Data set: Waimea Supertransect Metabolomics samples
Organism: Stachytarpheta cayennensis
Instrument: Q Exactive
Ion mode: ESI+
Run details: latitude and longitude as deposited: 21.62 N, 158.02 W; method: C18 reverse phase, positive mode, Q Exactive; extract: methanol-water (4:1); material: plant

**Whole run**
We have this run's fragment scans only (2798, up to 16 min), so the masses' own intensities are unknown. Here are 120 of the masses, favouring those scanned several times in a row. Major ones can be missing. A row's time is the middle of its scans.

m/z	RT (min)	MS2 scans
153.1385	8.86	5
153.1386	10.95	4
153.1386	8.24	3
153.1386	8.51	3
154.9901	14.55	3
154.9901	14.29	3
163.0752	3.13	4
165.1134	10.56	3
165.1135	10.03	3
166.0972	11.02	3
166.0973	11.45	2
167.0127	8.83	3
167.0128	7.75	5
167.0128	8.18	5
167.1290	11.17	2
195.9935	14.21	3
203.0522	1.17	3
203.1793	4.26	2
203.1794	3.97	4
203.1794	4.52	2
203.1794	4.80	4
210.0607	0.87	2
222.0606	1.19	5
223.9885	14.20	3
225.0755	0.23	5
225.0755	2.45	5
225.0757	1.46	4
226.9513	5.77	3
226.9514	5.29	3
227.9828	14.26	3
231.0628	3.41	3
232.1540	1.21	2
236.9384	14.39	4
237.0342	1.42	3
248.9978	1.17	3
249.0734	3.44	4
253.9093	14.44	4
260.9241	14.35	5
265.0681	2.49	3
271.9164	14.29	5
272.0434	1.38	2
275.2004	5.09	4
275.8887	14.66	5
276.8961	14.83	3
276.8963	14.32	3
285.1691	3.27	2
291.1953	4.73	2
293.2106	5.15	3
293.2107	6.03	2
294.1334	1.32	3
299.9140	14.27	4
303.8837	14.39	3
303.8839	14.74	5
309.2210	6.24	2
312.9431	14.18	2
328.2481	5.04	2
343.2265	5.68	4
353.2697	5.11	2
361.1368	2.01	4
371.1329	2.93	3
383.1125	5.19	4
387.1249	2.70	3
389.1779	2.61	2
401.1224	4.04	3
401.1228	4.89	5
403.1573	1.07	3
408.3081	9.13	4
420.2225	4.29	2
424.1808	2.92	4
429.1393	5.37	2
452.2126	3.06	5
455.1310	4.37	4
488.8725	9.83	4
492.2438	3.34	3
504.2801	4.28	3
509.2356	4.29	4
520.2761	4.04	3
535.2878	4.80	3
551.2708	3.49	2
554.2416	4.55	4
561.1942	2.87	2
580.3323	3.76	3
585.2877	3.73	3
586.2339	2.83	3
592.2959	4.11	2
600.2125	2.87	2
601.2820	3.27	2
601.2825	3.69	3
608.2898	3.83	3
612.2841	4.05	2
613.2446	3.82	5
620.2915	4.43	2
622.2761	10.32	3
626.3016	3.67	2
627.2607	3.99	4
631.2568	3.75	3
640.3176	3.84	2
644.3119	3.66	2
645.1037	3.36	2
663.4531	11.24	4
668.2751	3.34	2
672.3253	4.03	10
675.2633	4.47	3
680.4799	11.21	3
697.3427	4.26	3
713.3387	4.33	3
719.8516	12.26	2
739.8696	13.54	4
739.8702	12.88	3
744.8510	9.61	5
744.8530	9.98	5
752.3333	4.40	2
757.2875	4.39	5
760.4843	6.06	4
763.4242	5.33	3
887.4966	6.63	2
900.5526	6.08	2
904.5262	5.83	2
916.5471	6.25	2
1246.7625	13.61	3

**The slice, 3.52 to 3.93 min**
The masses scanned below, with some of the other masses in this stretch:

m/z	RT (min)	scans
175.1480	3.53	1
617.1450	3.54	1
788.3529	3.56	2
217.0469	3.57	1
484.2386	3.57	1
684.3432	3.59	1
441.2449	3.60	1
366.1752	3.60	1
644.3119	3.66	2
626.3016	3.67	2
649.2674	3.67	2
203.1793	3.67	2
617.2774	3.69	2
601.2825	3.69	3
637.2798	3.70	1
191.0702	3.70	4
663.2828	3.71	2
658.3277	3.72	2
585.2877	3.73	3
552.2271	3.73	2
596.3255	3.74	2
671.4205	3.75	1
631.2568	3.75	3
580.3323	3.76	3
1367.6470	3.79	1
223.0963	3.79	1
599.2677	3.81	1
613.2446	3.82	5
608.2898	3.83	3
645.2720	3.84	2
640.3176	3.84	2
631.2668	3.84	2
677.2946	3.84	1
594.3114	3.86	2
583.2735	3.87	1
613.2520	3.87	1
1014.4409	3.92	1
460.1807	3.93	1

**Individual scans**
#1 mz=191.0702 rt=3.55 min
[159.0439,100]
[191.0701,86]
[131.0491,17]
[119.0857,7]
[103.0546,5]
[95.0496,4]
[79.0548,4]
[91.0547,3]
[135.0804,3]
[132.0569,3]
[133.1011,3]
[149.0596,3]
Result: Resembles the [M+H-H2O]+ spectrum of Sinapyl alcohol (COc1cc(C=CCO)cc(OC)c1O, m/z 193.0859); the precursor differs by -H2. That gives C11H11O3+. Treat the relationship as a lead only.
Peaks:
  191.0701: C11H11O3+ precursor
  159.0439: C10H7O2+ loss of CH4O
  149.0596: C9H9O2+ loss of C2H2O
  135.0804: C9H11O+ loss of C2O2
  131.0491: C9H7O+ loss of C2H4O2
  119.0857: C9H11+ loss of C2O3
  103.0546: C8H7+ loss of C3H4O3
  95.0496: C6H7O+ loss of C5H4O2
  91.0547: C7H7+
  79.0548: C6H7+

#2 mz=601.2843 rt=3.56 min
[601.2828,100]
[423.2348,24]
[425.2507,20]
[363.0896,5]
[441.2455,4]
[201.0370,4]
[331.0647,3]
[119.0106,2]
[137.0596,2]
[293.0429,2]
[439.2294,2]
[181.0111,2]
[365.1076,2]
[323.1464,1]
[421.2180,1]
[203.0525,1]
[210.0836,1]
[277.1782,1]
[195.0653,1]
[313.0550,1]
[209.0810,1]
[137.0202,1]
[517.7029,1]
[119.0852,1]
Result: Ion C27H46NaO13+, likely [M+Na]+ of C27H46O13; structure open. Estimated probability 0.92.
Peaks:
  601.2828: C27H46NaO13+ precursor
  441.2455: C21H38NaO8+
  439.2294: C21H36NaO8+
  425.2507: C21H38NaO7+
  423.2348: C21H36NaO7+
  365.1076: C14H21O11+
  363.0896: C12H20NaO11+
  331.0647: C11H16NaO10+
  323.1464: C15H24NaO6+
  203.0525: C6H12NaO6+
  201.0370: C6H10NaO6+
  181.0111: C6H6NaO5+
  137.0596: C8H9O2+
  119.0106: C5H4NaO2+

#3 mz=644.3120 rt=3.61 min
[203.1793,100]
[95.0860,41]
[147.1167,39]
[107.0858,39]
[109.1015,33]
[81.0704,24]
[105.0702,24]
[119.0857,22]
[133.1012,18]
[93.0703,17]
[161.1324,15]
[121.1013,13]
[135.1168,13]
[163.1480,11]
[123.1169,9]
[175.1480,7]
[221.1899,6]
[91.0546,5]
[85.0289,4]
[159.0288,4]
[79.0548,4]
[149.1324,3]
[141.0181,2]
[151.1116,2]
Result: Tentative composition C27H50NO16+. Another ion of the same compound would help confirm this. Estimated probability 0.71.
Peaks:
  221.1899: C15H25O+
  203.1793: C15H23+
  175.1480: C13H19+
  163.1480: C12H19+
  161.1324: C12H17+
  159.0288: C6H7O5+
  147.1167: C11H15+
  135.1168: C10H15+
  133.1012: C10H13+
  123.1169: C9H15+
  121.1013: C9H13+
  119.0857: C9H11+
  109.1015: C8H13+
  107.0858: C8H11+
  105.0702: C8H9+
  95.0860: C7H11+
  93.0703: C7H9+
  91.0546: C7H7+
  85.0289: C4H5O2+
  81.0704: C6H9+
  79.0548: C6H7+

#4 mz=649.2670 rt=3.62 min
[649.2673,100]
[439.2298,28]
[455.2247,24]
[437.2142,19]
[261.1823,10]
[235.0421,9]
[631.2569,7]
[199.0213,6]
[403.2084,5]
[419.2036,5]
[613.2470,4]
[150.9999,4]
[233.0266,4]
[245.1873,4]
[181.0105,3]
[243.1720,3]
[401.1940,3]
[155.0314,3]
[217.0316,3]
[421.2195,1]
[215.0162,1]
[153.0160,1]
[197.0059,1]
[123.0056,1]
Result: Ion C27H46NaO16+, likely [M+Na]+ of C27H46O16; structure open. Estimated probability 0.71.
Peaks:
  649.2673: C27H46NaO16+ precursor
  631.2569: C27H44NaO15+ loss of H2O
  455.2247: C21H36NaO9+
  439.2298: C21H36NaO8+
  437.2142: C21H34NaO8+
  421.2195: C21H34NaO7+
  419.2036: C21H32NaO7+
  403.2084: C21H32NaO6+
  261.1823: C15H26NaO2+
  245.1873: C15H26NaO+
  243.1720: C15H24NaO+
  235.0421: C6H12NaO8+
  233.0266: C6H10NaO8+
  217.0316: C6H10NaO7+
  199.0213: C6H8NaO6+
  181.0105: C6H6NaO5+
  155.0314: C5H8NaO4+
  150.9999: C5H4NaO4+

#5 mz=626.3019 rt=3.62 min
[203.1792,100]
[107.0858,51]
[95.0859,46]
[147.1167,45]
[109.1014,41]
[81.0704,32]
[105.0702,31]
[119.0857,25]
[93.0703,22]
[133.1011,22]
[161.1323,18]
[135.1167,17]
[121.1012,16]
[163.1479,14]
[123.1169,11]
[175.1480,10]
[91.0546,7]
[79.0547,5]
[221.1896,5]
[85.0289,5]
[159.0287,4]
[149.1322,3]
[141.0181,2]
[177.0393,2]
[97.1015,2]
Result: Ion C27H48NO15+, likely [M+NH4]+ of C27H44O15; structure open. Estimated probability 0.77.
Peaks:
  221.1896: C15H25O+
  203.1792: C15H23+
  175.1480: C13H19+
  163.1479: C12H19+
  161.1323: C12H17+
  147.1167: C11H15+
  135.1167: C10H15+
  133.1011: C10H13+
  123.1169: C9H15+
  121.1012: C9H13+
  119.0857: C9H11+
  109.1014: C8H13+
  107.0858: C8H11+
  105.0702: C8H9+
  95.0859: C7H11+
  93.0703: C7H9+
  91.0546: C7H7+
  85.0289: C4H5O2+
  81.0704: C6H9+
  79.0547: C6H7+

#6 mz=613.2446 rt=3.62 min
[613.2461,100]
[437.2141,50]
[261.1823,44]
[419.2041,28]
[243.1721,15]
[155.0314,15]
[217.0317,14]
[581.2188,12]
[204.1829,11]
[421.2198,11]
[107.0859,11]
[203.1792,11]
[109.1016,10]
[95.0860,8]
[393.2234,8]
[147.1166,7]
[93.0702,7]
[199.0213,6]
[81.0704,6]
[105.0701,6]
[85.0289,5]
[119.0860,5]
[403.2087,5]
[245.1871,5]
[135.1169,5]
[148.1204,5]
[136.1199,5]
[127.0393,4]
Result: Ion C27H42NaO14+, likely [M+Na]+ of C27H42O14; structure open. Estimated probability 0.77.
Peaks:
  613.2461: C27H42NaO14+ precursor
  437.2141: C21H34NaO8+
  421.2198: C21H34NaO7+
  419.2041: C21H32NaO7+
  403.2087: C21H32NaO6+
  261.1823: C15H26NaO2+
  245.1871: C15H26NaO+
  243.1721: C15H24NaO+
  217.0317: C6H10NaO7+
  203.1792: C15H23+
  199.0213: C6H8NaO6+
  155.0314: C5H8NaO4+
  147.1166: C11H15+
  135.1169: C10H15+
  127.0393: C6H7O3+
  119.0860: C9H11+
  109.1016: C8H13+
  107.0859: C8H11+
  105.0701: C8H9+
  95.0860: C7H11+
  93.0702: C7H9+
  85.0289: C4H5O2+
  81.0704: C6H9+

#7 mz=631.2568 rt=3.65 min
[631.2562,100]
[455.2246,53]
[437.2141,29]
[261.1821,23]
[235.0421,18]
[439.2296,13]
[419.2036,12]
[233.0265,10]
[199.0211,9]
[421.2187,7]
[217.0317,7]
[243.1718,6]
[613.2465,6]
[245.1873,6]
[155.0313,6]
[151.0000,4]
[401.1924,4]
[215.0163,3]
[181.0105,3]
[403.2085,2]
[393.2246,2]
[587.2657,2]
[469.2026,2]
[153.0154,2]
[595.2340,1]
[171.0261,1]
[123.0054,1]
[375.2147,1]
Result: Appears at about the same time as scan 5, and the two masses fit one molecule, C27H44O15, as [M+NH4]+ there and [M+Na]+ here. So this ion is probably C27H44NaO15+.
Peaks:
  631.2562: C27H44NaO15+ precursor
  613.2465: C27H42NaO14+ loss of H2O
  455.2246: C21H36NaO9+
  439.2296: C21H36NaO8+
  437.2141: C21H34NaO8+
  419.2036: C21H32NaO7+
  403.2085: C21H32NaO6+
  393.2246: C20H34NaO6+
  261.1821: C15H26NaO2+
  245.1873: C15H26NaO+
  243.1718: C15H24NaO+
  235.0421: C6H12NaO8+
  233.0265: C6H10NaO8+
  217.0317: C6H10NaO7+
  215.0163: C6H8NaO7+
  199.0211: C6H8NaO6+
  181.0105: C6H6NaO5+
  155.0313: C5H8NaO4+
  151.0000: C5H4NaO4+

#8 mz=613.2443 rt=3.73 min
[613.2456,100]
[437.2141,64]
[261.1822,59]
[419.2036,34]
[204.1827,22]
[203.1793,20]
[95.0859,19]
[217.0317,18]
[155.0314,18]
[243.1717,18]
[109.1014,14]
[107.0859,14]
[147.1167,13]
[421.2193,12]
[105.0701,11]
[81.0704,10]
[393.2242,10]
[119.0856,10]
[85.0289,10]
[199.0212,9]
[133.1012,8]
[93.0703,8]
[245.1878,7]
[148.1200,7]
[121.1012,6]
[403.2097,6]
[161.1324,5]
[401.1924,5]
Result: Ion C27H42NaO14+, likely [M+Na]+ of C27H42O14; structure open. Estimated probability 0.77.
Peaks:
  613.2456: C27H42NaO14+ precursor
  437.2141: C21H34NaO8+
  421.2193: C21H34NaO7+
  419.2036: C21H32NaO7+
  403.2097: C21H32NaO6+
  393.2242: C20H34NaO6+
  261.1822: C15H26NaO2+
  245.1878: C15H26NaO+
  243.1717: C15H24NaO+
  217.0317: C6H10NaO7+
  203.1793: C15H23+
  199.0212: C6H8NaO6+
  161.1324: C12H17+
  155.0314: C5H8NaO4+
  147.1167: C11H15+
  133.1012: C10H13+
  121.1012: C9H13+
  119.0856: C9H11+
  109.1014: C8H13+
  107.0859: C8H11+
  105.0701: C8H9+
  95.0859: C7H11+
  93.0703: C7H9+
  85.0289: C4H5O2+
  81.0704: C6H9+

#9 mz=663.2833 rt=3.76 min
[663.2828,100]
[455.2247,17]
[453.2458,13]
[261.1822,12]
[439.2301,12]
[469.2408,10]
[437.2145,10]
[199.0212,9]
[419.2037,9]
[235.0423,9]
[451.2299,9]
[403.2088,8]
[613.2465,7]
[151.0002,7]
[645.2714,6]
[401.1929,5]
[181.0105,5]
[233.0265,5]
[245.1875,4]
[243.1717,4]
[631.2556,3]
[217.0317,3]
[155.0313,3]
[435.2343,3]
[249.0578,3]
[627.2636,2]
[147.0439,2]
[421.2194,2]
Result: Tentative composition C28H48NaO16+. Another ion of the same compound would help confirm this. Estimated probability 0.74.
Peaks:
  663.2828: C28H48NaO16+ precursor
  469.2408: C22H38NaO9+
  455.2247: C21H36NaO9+
  453.2458: C22H38NaO8+
  451.2299: C22H36NaO8+
  439.2301: C21H36NaO8+
  437.2145: C21H34NaO8+
  421.2194: C21H34NaO7+
  419.2037: C21H32NaO7+
  403.2088: C21H32NaO6+
  261.1822: C15H26NaO2+
  249.0578: C7H14NaO8+
  245.1875: C15H26NaO+
  243.1717: C15H24NaO+
  235.0423: C6H12NaO8+
  233.0265: C6H10NaO8+
  217.0317: C6H10NaO7+
  199.0212: C6H8NaO6+
  181.0105: C6H6NaO5+
  155.0313: C5H8NaO4+
  151.0002: C5H4NaO4+
  147.0439: C9H7O2+

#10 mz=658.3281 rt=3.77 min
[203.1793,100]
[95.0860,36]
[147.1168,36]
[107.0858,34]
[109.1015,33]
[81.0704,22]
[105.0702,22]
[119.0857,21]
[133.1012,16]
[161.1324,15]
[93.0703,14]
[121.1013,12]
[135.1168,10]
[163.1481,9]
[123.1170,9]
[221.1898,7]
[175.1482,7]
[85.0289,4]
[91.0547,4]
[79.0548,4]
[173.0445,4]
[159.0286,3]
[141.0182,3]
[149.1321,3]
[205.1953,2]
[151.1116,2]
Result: Tentative composition C28H52NO16+. Estimated probability 0.50.
Peaks:
  221.1898: C15H25O+
  203.1793: C15H23+
  175.1482: C13H19+
  163.1481: C12H19+
  161.1324: C12H17+
  147.1168: C11H15+
  135.1168: C10H15+
  133.1012: C10H13+
  123.1170: C9H15+
  121.1013: C9H13+
  119.0857: C9H11+
  109.1015: C8H13+
  107.0858: C8H11+
  105.0702: C8H9+
  95.0860: C7H11+
  93.0703: C7H9+
  85.0289: C4H5O2+
  81.0704: C6H9+

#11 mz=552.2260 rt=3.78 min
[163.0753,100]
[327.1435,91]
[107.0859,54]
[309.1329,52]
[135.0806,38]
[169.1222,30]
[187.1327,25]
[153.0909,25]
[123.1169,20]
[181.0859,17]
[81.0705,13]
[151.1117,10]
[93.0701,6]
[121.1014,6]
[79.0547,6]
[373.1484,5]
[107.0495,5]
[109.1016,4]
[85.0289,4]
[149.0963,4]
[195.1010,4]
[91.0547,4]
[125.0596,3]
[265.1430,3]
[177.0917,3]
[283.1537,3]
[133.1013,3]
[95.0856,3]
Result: Ion C23H38NO14+, likely [M+NH4]+ of C23H34O14; structure open. Estimated probability 0.82.
Peaks:
  327.1435: C16H23O7+
  309.1329: C16H21O6+
  187.1327: C10H19O3+
  181.0859: C10H13O3+
  169.1222: C10H17O2+
  163.0753: C10H11O2+
  153.0909: C9H13O2+
  151.1117: C10H15O+
  149.0963: C10H13O+
  135.0806: C9H11O+
  123.1169: C9H15+
  121.1014: C9H13+
  109.1016: C8H13+
  107.0859: C8H11+
  107.0495: C7H7O+
  93.0701: C7H9+
  85.0289: C4H5O2+
  81.0705: C6H9+
  79.0547: C6H7+

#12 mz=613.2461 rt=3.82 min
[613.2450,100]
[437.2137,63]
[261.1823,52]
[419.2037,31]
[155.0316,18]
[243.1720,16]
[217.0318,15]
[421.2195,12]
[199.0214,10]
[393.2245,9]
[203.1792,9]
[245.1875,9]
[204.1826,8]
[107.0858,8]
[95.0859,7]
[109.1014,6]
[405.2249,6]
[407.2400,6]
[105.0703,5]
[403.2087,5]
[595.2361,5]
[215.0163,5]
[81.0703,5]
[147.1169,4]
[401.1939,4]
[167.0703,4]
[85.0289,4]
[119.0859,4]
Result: Ion C27H42NaO14+, likely [M+Na]+ of C27H42O14; structure open. Estimated probability 0.78.
Peaks:
  613.2450: C27H42NaO14+ precursor
  595.2361: C27H40NaO13+ loss of H2O
  421.2195: C21H34NaO7+
  419.2037: C21H32NaO7+
  407.2400: C21H36NaO6+
  405.2249: C21H34NaO6+
  403.2087: C21H32NaO6+
  401.1939: C21H30NaO6+
  393.2245: C20H34NaO6+
  261.1823: C15H26NaO2+
  245.1875: C15H26NaO+
  243.1720: C15H24NaO+
  217.0318: C6H10NaO7+
  215.0163: C6H8NaO7+
  203.1792: C15H23+
  199.0214: C6H8NaO6+
  167.0703: C9H11O3+
  155.0316: C5H8NaO4+
  147.1169: C11H15+
  119.0859: C9H11+
  109.1014: C8H13+
  107.0858: C8H11+
  105.0703: C8H9+
  95.0859: C7H11+
  85.0289: C4H5O2+
  81.0703: C6H9+

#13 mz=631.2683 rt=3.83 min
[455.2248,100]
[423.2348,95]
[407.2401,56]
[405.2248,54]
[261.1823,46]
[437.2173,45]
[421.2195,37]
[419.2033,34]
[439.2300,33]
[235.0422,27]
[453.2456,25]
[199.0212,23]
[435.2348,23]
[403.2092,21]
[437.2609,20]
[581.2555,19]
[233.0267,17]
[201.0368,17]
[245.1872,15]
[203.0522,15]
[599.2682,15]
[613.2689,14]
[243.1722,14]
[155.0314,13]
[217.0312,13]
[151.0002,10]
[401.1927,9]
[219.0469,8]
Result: Candidate ion formulas, none certain: C32H43N2O9S+, score 0.19.

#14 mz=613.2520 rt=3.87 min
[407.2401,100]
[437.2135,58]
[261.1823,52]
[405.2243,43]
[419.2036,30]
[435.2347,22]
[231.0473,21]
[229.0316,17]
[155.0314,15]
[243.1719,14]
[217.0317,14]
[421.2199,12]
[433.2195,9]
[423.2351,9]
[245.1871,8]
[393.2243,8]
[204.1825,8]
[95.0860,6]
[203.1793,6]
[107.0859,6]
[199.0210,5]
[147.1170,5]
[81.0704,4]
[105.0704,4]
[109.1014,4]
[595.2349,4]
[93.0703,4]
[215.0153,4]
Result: Small ions: 107.0859 C8H11+, 95.0860 C7H11+. Candidate ion formulas, none certain: C33H38N2NaO8+, score 0.13.

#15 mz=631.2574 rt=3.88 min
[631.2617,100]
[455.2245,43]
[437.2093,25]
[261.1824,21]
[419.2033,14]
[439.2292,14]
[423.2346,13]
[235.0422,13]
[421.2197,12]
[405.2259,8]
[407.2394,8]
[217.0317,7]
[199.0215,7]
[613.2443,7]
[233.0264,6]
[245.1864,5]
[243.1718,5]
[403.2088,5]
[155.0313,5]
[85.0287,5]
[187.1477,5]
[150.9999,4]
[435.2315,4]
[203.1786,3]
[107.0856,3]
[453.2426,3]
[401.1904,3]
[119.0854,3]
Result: This mass peaks at the same time as that of scan 5, and the two masses fit one molecule, C27H44O15, as [M+NH4]+ there and [M+Na]+ here. That would make the ion C27H44NaO15+.
Peaks:
  631.2617: C27H44NaO15+ precursor
  455.2245: C21H36NaO9+
  423.2346: C21H36NaO7+
  421.2197: C21H34NaO7+
  419.2033: C21H32NaO7+
  405.2259: C21H34NaO6+
  403.2088: C21H32NaO6+
  261.1824: C15H26NaO2+
  243.1718: C15H24NaO+
  235.0422: C6H12NaO8+
  233.0264: C6H10NaO8+
  217.0317: C6H10NaO7+
  199.0215: C6H8NaO6+
  187.1477: C14H19+
  155.0313: C5H8NaO4+
  150.9999: C5H4NaO4+
  119.0854: C9H11+
  107.0856: C8H11+
  85.0287: C4H5O2+

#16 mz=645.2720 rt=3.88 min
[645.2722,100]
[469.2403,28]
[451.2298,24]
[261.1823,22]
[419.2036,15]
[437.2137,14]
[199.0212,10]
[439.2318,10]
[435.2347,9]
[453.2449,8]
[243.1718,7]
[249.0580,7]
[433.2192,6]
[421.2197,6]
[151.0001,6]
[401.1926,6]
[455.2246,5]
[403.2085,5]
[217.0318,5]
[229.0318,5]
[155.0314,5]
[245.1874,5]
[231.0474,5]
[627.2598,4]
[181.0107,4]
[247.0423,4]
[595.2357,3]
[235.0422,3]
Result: Ion C28H46NaO15+, likely [M+Na]+ of C28H46O15; structure open. Estimated probability 0.78.
Peaks:
  645.2722: C28H46NaO15+ precursor
  469.2403: C22H38NaO9+
  455.2246: C21H36NaO9+
  451.2298: C22H36NaO8+
  439.2318: C21H36NaO8+
  435.2347: C22H36NaO7+
  433.2192: C22H34NaO7+
  421.2197: C21H34NaO7+
  419.2036: C21H32NaO7+
  403.2085: C21H32NaO6+
  261.1823: C15H26NaO2+
  249.0580: C7H14NaO8+
  247.0423: C7H12NaO8+
  245.1874: C15H26NaO+
  243.1718: C15H24NaO+
  235.0422: C6H12NaO8+
  231.0474: C7H12NaO7+
  229.0318: C7H10NaO7+
  217.0318: C6H10NaO7+
  199.0212: C6H8NaO6+
  181.0107: C6H6NaO5+
  155.0314: C5H8NaO4+
  151.0001: C5H4NaO4+

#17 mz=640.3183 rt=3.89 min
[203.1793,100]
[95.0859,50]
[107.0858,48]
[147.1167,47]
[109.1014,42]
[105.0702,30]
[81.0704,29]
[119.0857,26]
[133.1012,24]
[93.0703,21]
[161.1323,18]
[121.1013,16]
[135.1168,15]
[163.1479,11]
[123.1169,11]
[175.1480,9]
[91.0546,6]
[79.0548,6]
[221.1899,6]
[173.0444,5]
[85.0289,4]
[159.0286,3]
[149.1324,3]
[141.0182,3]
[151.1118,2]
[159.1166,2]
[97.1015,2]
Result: Elutes with scan 16, and together they fit one molecule, C28H46O15, as [M+Na]+ there and [M+NH4]+ here. That would make the ion C28H50NO15+.
Peaks:
  221.1899: C15H25O+
  203.1793: C15H23+
  175.1480: C13H19+
  173.0444: C7H9O5+
  163.1479: C12H19+
  161.1323: C12H17+
  147.1167: C11H15+
  135.1168: C10H15+
  133.1012: C10H13+
  123.1169: C9H15+
  121.1013: C9H13+
  119.0857: C9H11+
  109.1014: C8H13+
  107.0858: C8H11+
  105.0702: C8H9+
  95.0859: C7H11+
  93.0703: C7H9+
  91.0546: C7H7+
  81.0704: C6H9+
  79.0548: C6H7+

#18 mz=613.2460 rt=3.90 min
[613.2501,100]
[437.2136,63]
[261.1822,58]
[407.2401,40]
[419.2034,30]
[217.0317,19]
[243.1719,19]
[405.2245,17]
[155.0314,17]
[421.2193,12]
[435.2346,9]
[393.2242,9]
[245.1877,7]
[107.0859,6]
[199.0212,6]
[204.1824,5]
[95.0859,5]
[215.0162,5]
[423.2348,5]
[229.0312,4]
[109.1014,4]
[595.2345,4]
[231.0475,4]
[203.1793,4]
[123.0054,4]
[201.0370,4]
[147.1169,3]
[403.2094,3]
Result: Ion C27H42NaO14+, likely [M+Na]+ of C27H42O14; structure open. This scan alone may not settle the call. Estimated probability 0.72.
Peaks:
  613.2501: C27H42NaO14+ precursor
  435.2346: C22H36NaO7+
  423.2348: C21H36NaO7+
  421.2193: C21H34NaO7+
  419.2034: C21H32NaO7+
  407.2401: C21H36NaO6+
  405.2245: C21H34NaO6+
  403.2094: C21H32NaO6+
  393.2242: C20H34NaO6+
  261.1822: C15H26NaO2+
  245.1877: C15H26NaO+
  243.1719: C15H24NaO+
  231.0475: C7H12NaO7+
  217.0317: C6H10NaO7+
  215.0162: C6H8NaO7+
  203.1793: C15H23+
  201.0370: C6H10NaO6+
  199.0212: C6H8NaO6+
  155.0314: C5H8NaO4+
  147.1169: C11H15+
  123.0054: C4H4NaO3+
  109.1014: C8H13+
  107.0859: C8H11+
  95.0859: C7H11+

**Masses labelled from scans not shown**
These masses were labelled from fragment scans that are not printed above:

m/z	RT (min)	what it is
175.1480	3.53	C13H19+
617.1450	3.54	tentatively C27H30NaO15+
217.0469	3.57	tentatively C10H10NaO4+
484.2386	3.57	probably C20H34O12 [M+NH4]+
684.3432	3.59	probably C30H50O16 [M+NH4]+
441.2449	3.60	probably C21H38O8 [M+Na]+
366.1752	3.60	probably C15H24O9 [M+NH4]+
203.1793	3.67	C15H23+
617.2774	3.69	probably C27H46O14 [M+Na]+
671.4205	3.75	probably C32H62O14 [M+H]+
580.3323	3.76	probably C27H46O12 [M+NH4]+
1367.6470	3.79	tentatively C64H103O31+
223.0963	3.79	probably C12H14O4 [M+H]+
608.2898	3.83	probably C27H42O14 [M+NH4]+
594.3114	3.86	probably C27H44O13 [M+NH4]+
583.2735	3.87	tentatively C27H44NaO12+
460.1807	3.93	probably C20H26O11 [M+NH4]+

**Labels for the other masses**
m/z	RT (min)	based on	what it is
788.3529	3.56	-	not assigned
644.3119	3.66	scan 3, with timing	probably [M+NH4]+ of the molecule that gives 649.2674 (C27H46O16)
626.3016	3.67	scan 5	probably C27H44O15 [M+NH4]+
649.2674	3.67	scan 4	probably C27H46O16 [M+Na]+
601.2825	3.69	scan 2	probably C27H46O13 [M+Na]+
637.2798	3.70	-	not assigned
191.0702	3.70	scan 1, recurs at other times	C11H11O3+ (perhaps background, or a peak's tail)
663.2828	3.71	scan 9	tentatively C28H48NaO16+
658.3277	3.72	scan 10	tentatively C28H52NO16+
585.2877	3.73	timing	probably [M+Na]+ of the molecule that gives 580.3323 (C27H46O12)
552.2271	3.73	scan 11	probably C23H34O14 [M+NH4]+
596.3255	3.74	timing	probably [M+NH4]+ of the molecule that gives 601.2825 (C27H46O13)
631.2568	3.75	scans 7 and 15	probably C27H44O15 [M+Na]+
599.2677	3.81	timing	probably [M+Na]+ of the molecule that gives 594.3114 (C27H44O13)
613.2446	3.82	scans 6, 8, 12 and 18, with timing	probably [M+Na]+ of the molecule that gives 608.2898 (C27H42O14)
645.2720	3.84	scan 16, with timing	probably [M+Na]+ of the molecule that gives 640.3176 (C28H46O15)
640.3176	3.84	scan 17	probably C28H46O15 [M+NH4]+
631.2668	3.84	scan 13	not assigned
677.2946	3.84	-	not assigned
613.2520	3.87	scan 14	not assigned
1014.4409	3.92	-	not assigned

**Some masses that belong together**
- At 3.67 min, 2 masses probably come from one molecule, C27H46O16: 649.2674 [M+Na]+ and 644.3119 [M+NH4]+.
- At 3.69 min, 2 masses probably come from one molecule, C27H46O13: 601.2825 [M+Na]+ and 596.3255 [M+NH4]+.
- At 3.76 min, 2 masses probably come from one molecule, C27H46O12: 580.3323 [M+NH4]+ and 585.2877 [M+Na]+.
- At 3.83 min, 2 masses probably come from one molecule, C27H42O14: 608.2898 [M+NH4]+ and 613.2446 [M+Na]+.
- At 3.84 min, 2 masses probably come from one molecule, C28H46O15: 640.3176 [M+NH4]+ and 645.2720 [M+Na]+.
- At 3.86 min, 2 masses probably come from one molecule, C27H44O13: 594.3114 [M+NH4]+ and 599.2677 [M+Na]+.